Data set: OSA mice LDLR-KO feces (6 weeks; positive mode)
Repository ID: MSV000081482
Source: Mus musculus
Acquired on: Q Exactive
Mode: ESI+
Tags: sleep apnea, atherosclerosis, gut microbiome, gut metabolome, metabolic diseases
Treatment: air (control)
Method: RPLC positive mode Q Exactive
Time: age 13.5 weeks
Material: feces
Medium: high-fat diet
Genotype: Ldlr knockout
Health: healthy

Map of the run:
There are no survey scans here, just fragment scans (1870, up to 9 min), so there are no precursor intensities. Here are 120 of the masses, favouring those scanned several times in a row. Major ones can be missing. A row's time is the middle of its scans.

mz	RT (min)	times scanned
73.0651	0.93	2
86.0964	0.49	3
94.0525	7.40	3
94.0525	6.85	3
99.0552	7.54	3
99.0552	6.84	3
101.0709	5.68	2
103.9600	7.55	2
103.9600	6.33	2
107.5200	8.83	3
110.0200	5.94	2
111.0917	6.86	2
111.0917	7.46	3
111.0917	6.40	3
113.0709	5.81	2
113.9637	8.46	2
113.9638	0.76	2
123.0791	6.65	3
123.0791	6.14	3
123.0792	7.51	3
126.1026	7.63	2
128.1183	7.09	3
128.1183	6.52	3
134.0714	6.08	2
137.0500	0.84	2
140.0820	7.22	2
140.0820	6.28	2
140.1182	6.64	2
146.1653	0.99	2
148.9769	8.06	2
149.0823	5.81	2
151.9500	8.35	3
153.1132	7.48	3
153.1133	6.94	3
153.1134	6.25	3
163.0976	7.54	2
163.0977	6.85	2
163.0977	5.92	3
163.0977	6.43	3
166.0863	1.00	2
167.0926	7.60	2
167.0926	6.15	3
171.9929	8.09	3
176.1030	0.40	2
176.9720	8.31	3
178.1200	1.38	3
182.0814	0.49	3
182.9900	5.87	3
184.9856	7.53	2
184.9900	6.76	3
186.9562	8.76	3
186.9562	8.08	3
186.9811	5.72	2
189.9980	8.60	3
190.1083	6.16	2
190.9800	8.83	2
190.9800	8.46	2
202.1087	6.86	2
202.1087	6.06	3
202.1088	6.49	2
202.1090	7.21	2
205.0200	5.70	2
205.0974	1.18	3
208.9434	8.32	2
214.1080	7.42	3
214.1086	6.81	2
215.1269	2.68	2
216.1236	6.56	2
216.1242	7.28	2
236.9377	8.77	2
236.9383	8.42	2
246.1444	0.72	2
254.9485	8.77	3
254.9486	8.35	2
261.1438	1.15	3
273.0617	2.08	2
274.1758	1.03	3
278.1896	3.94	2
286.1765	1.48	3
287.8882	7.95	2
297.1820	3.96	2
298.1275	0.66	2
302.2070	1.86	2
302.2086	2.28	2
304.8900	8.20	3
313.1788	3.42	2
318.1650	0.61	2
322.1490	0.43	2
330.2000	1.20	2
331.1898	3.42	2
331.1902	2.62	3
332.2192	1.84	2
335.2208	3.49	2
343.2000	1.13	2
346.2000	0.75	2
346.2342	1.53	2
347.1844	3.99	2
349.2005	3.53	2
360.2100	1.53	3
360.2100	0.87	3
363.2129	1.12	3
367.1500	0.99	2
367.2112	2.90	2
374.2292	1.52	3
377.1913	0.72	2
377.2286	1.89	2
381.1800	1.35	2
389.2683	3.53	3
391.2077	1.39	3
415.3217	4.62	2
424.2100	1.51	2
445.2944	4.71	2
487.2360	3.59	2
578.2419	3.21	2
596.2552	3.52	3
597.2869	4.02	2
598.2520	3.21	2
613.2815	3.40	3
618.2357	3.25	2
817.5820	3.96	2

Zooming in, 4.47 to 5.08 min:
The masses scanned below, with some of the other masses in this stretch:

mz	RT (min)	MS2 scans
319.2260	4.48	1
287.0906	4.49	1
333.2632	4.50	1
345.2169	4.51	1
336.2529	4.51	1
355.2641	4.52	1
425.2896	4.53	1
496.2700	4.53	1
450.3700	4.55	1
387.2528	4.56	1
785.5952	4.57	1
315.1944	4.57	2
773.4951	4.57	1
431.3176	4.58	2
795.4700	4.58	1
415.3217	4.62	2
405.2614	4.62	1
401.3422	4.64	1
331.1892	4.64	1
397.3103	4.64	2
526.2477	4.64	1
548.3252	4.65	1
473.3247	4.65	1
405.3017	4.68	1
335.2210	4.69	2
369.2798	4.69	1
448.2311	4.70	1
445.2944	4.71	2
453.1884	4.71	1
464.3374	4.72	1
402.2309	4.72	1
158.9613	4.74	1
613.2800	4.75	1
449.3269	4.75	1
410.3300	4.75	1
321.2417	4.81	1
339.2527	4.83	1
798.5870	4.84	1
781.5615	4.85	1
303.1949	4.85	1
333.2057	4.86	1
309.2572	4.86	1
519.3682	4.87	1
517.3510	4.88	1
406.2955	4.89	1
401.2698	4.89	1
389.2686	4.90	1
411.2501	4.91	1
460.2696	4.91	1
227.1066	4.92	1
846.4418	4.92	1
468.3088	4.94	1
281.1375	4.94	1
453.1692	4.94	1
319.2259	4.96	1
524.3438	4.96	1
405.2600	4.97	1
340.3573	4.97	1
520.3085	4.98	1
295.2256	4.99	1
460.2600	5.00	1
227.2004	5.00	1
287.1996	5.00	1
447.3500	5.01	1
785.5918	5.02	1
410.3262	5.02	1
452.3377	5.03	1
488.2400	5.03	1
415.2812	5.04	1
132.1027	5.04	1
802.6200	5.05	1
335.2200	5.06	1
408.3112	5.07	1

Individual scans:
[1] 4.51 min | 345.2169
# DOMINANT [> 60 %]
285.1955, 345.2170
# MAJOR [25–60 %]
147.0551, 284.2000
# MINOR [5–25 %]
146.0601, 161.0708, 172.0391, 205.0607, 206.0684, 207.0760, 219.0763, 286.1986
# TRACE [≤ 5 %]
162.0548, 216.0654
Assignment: Neutral losses: C2H4O2 to 285.1955. C20H29N2O3+; most likely C20H28N2O3 as [M+H]+. No structure assigned. Confidence 0.86.

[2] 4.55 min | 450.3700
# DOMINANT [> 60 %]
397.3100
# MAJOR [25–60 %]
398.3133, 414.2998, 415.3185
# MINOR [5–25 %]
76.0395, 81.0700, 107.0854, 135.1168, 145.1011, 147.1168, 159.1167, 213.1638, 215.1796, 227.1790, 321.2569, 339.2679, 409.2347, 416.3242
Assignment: By mass alone: 159.1167 C12H15+, 147.1168 C11H15+, 145.1011 C11H13+, 107.0854 C8H11+, 76.0395 C2H6NO2+. No confident formula. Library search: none.

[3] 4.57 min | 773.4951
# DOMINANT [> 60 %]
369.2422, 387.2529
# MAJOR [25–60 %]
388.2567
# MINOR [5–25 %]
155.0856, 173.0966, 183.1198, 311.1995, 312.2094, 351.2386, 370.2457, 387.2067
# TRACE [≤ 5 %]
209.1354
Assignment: Tentative composition C48H69O8+. Confidence 0.69.

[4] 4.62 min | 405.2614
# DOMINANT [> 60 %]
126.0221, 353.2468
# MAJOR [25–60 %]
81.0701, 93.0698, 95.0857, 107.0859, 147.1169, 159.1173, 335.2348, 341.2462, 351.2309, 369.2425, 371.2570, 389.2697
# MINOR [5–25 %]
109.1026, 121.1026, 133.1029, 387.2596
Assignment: Neutral losses: 2 H2O to 369.2425, 3 H2O to 351.2309, CH2O2 + H2O to 341.2462. Tentative composition C24H37O5+. A better scan would help confirm this.

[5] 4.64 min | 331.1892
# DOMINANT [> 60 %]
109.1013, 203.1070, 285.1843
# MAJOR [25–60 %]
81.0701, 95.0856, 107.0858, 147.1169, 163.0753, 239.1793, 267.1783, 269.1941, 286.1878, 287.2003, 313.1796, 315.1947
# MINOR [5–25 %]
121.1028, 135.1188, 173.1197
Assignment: Neutral losses: H2O to 313.1796, CO2 to 287.2003, CH2O2 to 285.1843. By mass alone: 147.1169 C11H15+, 109.1013 C8H13+, 107.0858 C8H11+, 95.0856 C7H11+, 81.0701 C6H9+. No confident formula. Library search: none. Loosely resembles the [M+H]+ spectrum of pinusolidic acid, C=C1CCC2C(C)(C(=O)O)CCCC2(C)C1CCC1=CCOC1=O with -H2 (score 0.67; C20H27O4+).

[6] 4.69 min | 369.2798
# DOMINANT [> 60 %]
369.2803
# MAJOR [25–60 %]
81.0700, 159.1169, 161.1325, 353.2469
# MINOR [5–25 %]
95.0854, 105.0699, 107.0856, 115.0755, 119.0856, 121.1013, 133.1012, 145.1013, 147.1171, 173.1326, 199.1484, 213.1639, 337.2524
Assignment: Neutral losses: CH4O to 337.2524. Tentative composition C25H37O2+. A better scan would help confirm this. Confidence 0.80.

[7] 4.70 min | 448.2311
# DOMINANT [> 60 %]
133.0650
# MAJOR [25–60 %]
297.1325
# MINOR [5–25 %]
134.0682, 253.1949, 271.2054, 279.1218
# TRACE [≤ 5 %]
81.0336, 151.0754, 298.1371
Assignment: C24H34NO7+; most likely C24H30O7 as [M+NH4]+. No structure assigned. Confidence 0.88. Class: Benzene and substituted derivatives.

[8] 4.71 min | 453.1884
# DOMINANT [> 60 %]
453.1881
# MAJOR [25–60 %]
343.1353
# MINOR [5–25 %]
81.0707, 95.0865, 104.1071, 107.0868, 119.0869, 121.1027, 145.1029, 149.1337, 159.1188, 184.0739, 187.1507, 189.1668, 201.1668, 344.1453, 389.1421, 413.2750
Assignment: Elutes with scan 7, and the two masses fit one molecule, C24H30O7, as [M+NH4]+ there and [M+Na]+ here. From this scan alone: By mass alone: 149.1337 C11H17+, 104.1071 C5H14NO+, 95.0865 C7H11+, 81.0707 C6H9+. No confident formula. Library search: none.

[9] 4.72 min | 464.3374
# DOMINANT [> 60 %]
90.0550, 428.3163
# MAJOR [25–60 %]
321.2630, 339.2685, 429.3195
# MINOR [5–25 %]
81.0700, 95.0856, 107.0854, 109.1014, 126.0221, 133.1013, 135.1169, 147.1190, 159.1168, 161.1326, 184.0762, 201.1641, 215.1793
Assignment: The precursor loses H4O2 (two waters) to 428.3163. [M+H]+ of Ala-DCA (C27H45NO5); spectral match. CC(NC(=O)CCC(C)C1CCC2C3CCC4CC(O)CCC4(C)C3CC(O)C12C)C(=O)O The spectrum does not separate it from Alanine conjugated chenodeoxycholic acid (CC(NC(=O)CCC(C)C1CCC2C3C(O)CC4CC(O)CCC4(C)C3CCC12C)C(=O)O).

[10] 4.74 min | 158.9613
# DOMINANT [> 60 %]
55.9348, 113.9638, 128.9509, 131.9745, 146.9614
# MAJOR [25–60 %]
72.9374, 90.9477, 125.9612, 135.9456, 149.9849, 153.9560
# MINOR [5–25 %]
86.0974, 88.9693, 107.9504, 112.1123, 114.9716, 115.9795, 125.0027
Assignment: Reads as inorganic or metal-containing ion. Confidence 0.80.

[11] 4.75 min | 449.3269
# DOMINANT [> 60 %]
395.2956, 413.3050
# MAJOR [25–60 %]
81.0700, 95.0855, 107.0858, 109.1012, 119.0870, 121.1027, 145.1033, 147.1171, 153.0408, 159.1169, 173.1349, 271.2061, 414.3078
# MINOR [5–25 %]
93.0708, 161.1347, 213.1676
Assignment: The ion is C27H45O5+. Confidence 1.00. Class: Steroids and steroid derivatives.

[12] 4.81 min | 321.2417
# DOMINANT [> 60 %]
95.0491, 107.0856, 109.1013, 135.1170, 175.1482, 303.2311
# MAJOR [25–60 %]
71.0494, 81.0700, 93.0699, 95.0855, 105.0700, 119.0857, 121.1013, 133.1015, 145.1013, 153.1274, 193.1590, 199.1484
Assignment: Assigned product ions: 303.2311 C20H31O2+, 175.1482 C13H19+, 135.1170 C10H15+, 109.1013 C8H13+, 107.0856 C8H11+, 95.0491 C6H7O+. C20H33O3+; most likely C20H32O3 as [M+H]+. No structure assigned. Confidence 0.77.

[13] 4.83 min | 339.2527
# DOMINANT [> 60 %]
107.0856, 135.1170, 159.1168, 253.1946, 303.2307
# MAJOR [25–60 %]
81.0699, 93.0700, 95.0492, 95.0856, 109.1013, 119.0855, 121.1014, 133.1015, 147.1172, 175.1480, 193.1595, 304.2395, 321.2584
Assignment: C20H35O4+; most likely C20H34O4 as [M+H]+. No structure assigned. Confidence 0.82.
Structure candidates for C20H34O4 [M+H]+, most likely first:
- CC1CCC2C(C)(CO)C(O)CCC2(C)C12CCC1(CCOC1)O2 6%
- COC1CCC2C3C(O)C(O)C4CC(O)CCC4(C)C3CCC12C 4%
- aphidicolin, CC1(CO)C(O)CCC2(C)C1CCC1CC3CC12CCC3(O)CO 4%
- none of these 86%

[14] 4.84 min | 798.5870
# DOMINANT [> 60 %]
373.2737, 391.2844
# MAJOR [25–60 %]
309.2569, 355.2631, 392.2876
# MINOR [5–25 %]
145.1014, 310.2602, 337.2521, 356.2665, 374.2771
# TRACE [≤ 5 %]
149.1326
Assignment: [2M+NH4]+ of C24H38O4; probably 12-Ketolithocholic acid, CC(CCC(=O)O)C1CCC2C3CCC4CC(O)CCC4(C)C3CC(=O)C12C or a near isomer. Confidence 0.74. Class: Steroids and steroid derivatives. Another ion of the same compound would help confirm this.

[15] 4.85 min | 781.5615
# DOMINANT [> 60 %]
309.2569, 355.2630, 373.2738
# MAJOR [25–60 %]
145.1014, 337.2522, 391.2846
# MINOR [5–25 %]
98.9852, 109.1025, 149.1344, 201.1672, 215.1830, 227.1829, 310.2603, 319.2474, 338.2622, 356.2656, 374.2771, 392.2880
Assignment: Elutes with scan 14, and the two masses fit one molecule, C24H38O4, as [2M+NH4]+ there and [2M+H]+ here. The ion is then C48H77O8+.

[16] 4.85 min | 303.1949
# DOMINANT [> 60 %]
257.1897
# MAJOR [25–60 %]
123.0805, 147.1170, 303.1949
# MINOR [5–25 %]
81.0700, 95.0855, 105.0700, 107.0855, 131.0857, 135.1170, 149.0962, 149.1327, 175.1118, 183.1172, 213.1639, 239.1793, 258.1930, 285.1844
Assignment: C19H27O3+; most likely C19H26O3 as [M+H]+. No structure assigned. Confidence 0.93.
Structure candidates for C19H26O3 [M+H]+, most likely first:
- CC12CCCC3(OC1=O)C2CCC12CC(=O)C(CCC13C)C2 13%
- CC12CCCC3(COC1=O)C1CCC4CC1(CCC23)CC4=O 11%
- none of these 76%

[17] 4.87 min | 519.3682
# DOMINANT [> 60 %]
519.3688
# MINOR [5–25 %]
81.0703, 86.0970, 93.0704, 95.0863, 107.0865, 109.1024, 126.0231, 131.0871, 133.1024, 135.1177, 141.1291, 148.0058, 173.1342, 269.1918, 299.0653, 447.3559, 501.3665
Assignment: By mass alone: 133.1024 C10H13+, 109.1024 C8H13+, 95.0863 C7H11+, 86.0970 C5H12N+, 81.0703 C6H9+. No confident formula. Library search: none.

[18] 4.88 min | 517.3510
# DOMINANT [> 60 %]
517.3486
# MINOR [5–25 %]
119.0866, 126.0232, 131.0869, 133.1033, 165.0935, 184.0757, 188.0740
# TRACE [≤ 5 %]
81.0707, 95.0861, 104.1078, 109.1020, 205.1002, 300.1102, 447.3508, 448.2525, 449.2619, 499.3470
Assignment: By mass alone: 119.0866 C9H11+, 109.1020 C8H13+, 104.1078 C5H14NO+, 95.0861 C7H11+, 81.0707 C6H9+. No confident formula. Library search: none.

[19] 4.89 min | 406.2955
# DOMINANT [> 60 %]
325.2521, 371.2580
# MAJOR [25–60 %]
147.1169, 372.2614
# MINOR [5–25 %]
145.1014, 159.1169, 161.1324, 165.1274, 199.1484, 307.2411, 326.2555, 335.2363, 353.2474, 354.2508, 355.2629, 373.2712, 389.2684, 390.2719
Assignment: Fragment formulas: 371.2580 C24H35O3+, 325.2521 C23H33O+. C24H40NO4+; most likely C24H36O4 as [M+NH4]+. No structure assigned. Confidence 0.98. Class: Steroids and steroid derivatives.
Structure candidates for C24H36O4 [M+NH4]+, most likely first:
- 3,12-Diketocholanic acid, CC(CCC(=O)O)C1CCC2C3CCC4CC(=O)CCC4(C)C3CC(=O)C12C 45%
- 3,7-Diketocholanic acid, CC(CCC(=O)O)C1CCC2C3C(=O)CC4CC(=O)CCC4(C)C3CCC12C 7%
- none of these 48%

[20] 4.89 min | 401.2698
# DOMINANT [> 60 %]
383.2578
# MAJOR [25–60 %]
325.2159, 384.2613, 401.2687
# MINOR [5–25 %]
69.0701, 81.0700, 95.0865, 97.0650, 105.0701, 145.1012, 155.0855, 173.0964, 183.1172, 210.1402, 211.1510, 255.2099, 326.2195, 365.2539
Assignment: The ion is C25H37O4+. Confidence 0.99.
Structure candidates for C25H36O4 [M+H]+, most likely first:
- Neocyclocitrinol C, CC(=CC(O)C(C)O)C1CCC2C3=CC(=O)C4CC(=CCC(O)C4)C3CCC12C 10%
- Cyclocitrinol, CC(O)C=CC(C)(O)C1CCC2C3=CC(=O)C4CC(=CCC(O)C4)C3CCC21C 9%
- Isocyclocitrinol B, CC=CC(O)C(C)(O)C1CCC2C3=CC(=O)C4CC(=CCC(O)C4)C3CCC21C 5%
- none of these 76%

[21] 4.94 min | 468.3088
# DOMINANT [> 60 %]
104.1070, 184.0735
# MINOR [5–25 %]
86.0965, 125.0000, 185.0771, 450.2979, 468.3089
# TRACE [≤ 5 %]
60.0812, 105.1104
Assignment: Fragments are those of a lysophosphatidylcholine. Mass fits LPC 14:0, C22H46NO7P, as [M+H]+. The spectrum gives chain length, not branching or attachment site.

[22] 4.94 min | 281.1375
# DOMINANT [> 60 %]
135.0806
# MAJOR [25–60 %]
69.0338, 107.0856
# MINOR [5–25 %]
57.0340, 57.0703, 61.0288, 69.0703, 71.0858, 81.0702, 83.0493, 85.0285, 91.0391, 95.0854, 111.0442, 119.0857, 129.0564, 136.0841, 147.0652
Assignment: Assigned ions: 135.0806 C9H11O+, 107.0856 C8H11+. The ion is C15H21O5+. Confidence 1.00.
Structure candidates for C15H22O6 [M+H-H2O]+, most likely first:
- Cc1ccc(C2OC(CO)C(O)C(C(O)CO)O2)cc1C 27%
- Cc1ccc(C2OCC(O)C(C(O)C(O)CO)O2)cc1C 9%
- Cc1ccc(C2OCC(O)C(C(O)C(O)CO)O2)c(C)c1 7%
- none of these 57%

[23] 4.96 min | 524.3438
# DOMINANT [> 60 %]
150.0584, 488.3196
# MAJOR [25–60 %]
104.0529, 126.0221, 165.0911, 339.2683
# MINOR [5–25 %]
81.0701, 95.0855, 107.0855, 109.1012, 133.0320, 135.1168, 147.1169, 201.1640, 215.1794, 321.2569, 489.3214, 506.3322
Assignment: Assigned product ions: 488.3196 C29H46NO3S+, 150.0584 C5H12NO2S+. C29H50NO5S+; most likely C29H49NO5S as [M+H]+. No structure assigned. Confidence 0.95. Class: Steroids and steroid derivatives.
Structure candidates for C29H49NO5S [M+H]+, most likely first:
- Met-DCA, CSCCC(NC(=O)CCC(C)C1CCC2C3CCC4CC(O)CCC4(C)C3CC(O)C12C)C(=O)O 22%
- none of these 78%

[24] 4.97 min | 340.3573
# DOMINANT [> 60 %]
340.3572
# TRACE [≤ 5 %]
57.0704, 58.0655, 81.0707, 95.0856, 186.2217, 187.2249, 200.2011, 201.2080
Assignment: The ion is C22H46NO+. Confidence 1.00.

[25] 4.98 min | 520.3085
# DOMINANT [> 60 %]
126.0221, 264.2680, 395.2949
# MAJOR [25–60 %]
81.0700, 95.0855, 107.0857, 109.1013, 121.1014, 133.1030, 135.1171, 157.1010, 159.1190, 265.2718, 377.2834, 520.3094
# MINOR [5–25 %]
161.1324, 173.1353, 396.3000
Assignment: Fragments: 264.2680 C18H34N+, 126.0221 C2H8NO3S+. Tentative composition C29H46NO5S+. Confidence 0.78.

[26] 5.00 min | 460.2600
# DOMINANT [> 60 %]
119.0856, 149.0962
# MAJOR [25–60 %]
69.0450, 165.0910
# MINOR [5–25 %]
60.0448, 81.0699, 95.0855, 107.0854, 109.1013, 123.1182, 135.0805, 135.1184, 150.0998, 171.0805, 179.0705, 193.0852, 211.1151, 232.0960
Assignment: By mass alone: 119.0856 C9H11+, 109.1013 C8H13+, 95.0855 C7H11+, 69.0450 C3H5N2+, 60.0448 C2H6NO+. Formula candidates: C28H34N3O3+ 0.24. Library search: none.

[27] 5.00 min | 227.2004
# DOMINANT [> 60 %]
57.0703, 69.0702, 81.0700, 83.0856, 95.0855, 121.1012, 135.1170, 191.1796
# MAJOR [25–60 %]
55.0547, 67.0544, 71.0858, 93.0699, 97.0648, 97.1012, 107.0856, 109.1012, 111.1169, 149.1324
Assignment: The ion is C14H27O2+. Confidence 1.00.

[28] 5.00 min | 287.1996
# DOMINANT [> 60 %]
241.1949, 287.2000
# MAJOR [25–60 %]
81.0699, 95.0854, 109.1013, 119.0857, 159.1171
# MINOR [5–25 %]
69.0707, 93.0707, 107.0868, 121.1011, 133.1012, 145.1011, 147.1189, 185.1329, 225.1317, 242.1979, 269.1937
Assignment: The ion is C19H27O2+. Confidence 1.00.

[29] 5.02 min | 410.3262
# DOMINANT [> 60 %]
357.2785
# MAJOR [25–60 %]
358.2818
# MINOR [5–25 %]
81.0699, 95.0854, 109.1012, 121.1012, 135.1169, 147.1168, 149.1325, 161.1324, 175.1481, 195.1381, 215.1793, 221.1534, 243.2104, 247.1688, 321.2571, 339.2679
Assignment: Fragments: 357.2785 C24H37O2+, 339.2679 C24H35O+, 215.1793 C16H23+, 161.1324 C12H17+, 135.1169 C10H15+, 81.0699 C6H9+. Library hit: Deoxycholic acid; C24H40O4; [M+NH4]+; CC(CCC(=O)O)C1CCC2C3CCC4CC(O)CCC4(C)C3CC(O)C12C. Ambiguous: ChenoDeoxyCholic acid (CC(CCC(=O)O)C1CCC2C3C(O)CC4CC(O)CCC4(C)C3CCC12C) fits too. Compound class: Lipids and lipid-like molecules > Steroids and steroid derivatives.

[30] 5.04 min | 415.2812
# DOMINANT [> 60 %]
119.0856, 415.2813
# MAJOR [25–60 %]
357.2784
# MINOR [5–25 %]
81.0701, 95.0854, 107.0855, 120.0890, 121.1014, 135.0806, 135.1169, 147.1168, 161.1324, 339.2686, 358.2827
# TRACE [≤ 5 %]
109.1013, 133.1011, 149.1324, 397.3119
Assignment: Comes out with scan 29, and the two masses fit one molecule, C24H40O4, as [M+NH4]+ there and [M+Na]+ here. [M+Na]+ of C24H40O4; best candidate, uncertain: Deoxycholic acid, CC(CCC(=O)O)C1CCC2C3CCC4CC(O)CCC4(C)C3CC(O)C12C. Confidence 0.64.
Structure candidates for C24H40O4 [M+Na]+, most likely first:
- Deoxycholic acid, CC(CCC(=O)O)C1CCC2C3CCC4CC(O)CCC4(C)C3CC(O)C12C 64%
- none of these 36%

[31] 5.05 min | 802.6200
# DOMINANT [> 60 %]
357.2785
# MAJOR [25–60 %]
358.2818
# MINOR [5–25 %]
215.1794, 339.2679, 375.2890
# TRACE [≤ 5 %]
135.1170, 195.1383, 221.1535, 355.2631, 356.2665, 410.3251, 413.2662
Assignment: Elutes with scan 29, and the two masses fit one molecule, C24H40O4, as [M+NH4]+ there and [2M+NH4]+ here. That would make the ion C48H84NO8+.

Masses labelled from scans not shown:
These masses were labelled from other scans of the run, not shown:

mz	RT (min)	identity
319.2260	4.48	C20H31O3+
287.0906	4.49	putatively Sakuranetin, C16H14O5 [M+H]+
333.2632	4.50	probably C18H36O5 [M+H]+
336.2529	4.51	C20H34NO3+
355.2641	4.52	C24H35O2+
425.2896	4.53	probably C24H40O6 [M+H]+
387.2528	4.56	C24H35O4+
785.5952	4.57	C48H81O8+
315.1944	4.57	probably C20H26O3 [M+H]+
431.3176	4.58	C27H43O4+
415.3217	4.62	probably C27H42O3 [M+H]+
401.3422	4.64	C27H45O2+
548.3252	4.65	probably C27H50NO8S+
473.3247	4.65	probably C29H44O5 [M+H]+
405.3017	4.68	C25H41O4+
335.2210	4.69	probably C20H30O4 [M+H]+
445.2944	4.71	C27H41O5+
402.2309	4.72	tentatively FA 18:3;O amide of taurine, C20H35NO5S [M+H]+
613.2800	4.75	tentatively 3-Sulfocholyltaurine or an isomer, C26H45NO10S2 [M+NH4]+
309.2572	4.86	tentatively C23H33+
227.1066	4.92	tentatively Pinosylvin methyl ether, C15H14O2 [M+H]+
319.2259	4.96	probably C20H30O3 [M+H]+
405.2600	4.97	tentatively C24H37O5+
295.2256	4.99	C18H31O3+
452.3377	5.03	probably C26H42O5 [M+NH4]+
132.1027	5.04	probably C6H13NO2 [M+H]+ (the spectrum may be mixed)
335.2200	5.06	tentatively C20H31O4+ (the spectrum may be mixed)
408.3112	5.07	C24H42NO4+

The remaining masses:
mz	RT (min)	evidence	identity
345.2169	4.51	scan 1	probably C20H28N2O3 [M+H]+
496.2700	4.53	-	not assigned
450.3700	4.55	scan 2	not assigned
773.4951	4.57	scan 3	tentatively C48H69O8+
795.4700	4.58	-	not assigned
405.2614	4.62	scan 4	tentatively C24H37O5+
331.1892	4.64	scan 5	not assigned
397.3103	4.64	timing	probably [M+H-H2O]+ of the molecule that gives 415.3217 (C27H42O3)
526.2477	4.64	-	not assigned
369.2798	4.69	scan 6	tentatively C25H37O2+
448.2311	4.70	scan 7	probably C24H30O7 [M+NH4]+
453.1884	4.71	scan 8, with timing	probably [M+Na]+ of the molecule that gives 448.2311 (C24H30O7)
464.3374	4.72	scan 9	putatively Ala-DCA or an isomer, C27H45NO5 [M+H]+
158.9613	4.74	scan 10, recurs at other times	probably an inorganic or metal-containing ion (perhaps background, or a peak's tail)
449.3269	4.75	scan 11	C27H45O5+
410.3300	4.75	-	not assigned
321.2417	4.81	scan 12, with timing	probably [M+H-H2O]+ of the molecule that gives 339.2527 (C20H34O4)
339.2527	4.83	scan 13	probably C20H34O4 [M+H]+
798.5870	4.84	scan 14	likely 12-Ketolithocholic acid or an isomer, C24H38O4 [2M+NH4]+
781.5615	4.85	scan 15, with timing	probably [2M+H]+ of the molecule that gives 798.5870 (likely 12-Ketolithocholic acid or an isomer)
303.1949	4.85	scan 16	probably C19H26O3 [M+H]+
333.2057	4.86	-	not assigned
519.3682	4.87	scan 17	not assigned
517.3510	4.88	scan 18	not assigned
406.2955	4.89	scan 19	probably C24H36O4 [M+NH4]+
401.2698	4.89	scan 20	C25H37O4+
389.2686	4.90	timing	probably [M+H]+ of the molecule that gives 406.2955 (C24H36O4)
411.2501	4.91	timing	probably [M+Na]+ of the molecule that gives 406.2955 (C24H36O4)
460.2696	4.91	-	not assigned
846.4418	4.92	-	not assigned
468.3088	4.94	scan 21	LPC 14:0, C22H46NO7P [M+H]+
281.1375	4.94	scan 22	C15H21O5+
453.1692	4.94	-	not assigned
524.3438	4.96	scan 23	probably C29H49NO5S [M+H]+
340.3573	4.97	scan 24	C22H46NO+
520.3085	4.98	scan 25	tentatively C29H46NO5S+
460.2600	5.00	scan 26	not assigned
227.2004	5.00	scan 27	C14H27O2+
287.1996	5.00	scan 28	C19H27O2+
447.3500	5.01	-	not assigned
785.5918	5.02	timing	probably [2M+H]+ of the molecule that gives 410.3262 (putatively Deoxycholic acid or an isomer)
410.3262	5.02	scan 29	putatively Deoxycholic acid or an isomer, C24H40O4 [M+NH4]+
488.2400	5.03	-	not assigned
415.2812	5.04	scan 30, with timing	probably [M+Na]+ of the molecule that gives 410.3262 (putatively Deoxycholic acid or an isomer)
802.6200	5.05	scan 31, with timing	probably [2M+NH4]+ of the molecule that gives 410.3262 (putatively Deoxycholic acid or an isomer)

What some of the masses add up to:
- At 4.62 min, 2 masses probably come from one molecule, C27H42O3: 415.3217 [M+H]+ and 397.3103 [M+H-H2O]+.
- At 4.70 min, 2 masses probably come from one molecule, C24H30O7: 448.2311 [M+NH4]+ and 453.1884 [M+Na]+.
- At 4.83 min, 2 masses probably come from one molecule, C20H34O4: 339.2527 [M+H]+ and 321.2417 [M+H-H2O]+.
- At 4.84 min, 2 masses probably come from one molecule, likely 12-Ketolithocholic acid or an isomer (C24H38O4): 798.5870 [2M+NH4]+ and 781.5615 [2M+H]+.
- At 4.89 min, 3 masses probably come from one molecule, C24H36O4: 406.2955 [M+NH4]+, 389.2686 [M+H]+ and 411.2501 [M+Na]+.
- At 5.02 min, 4 masses probably come from one molecule, putatively Deoxycholic acid or an isomer (C24H40O4): 410.3262 [M+NH4]+, 415.2812 [M+Na]+, 785.5918 [2M+H]+ and 802.6200 [2M+NH4]+.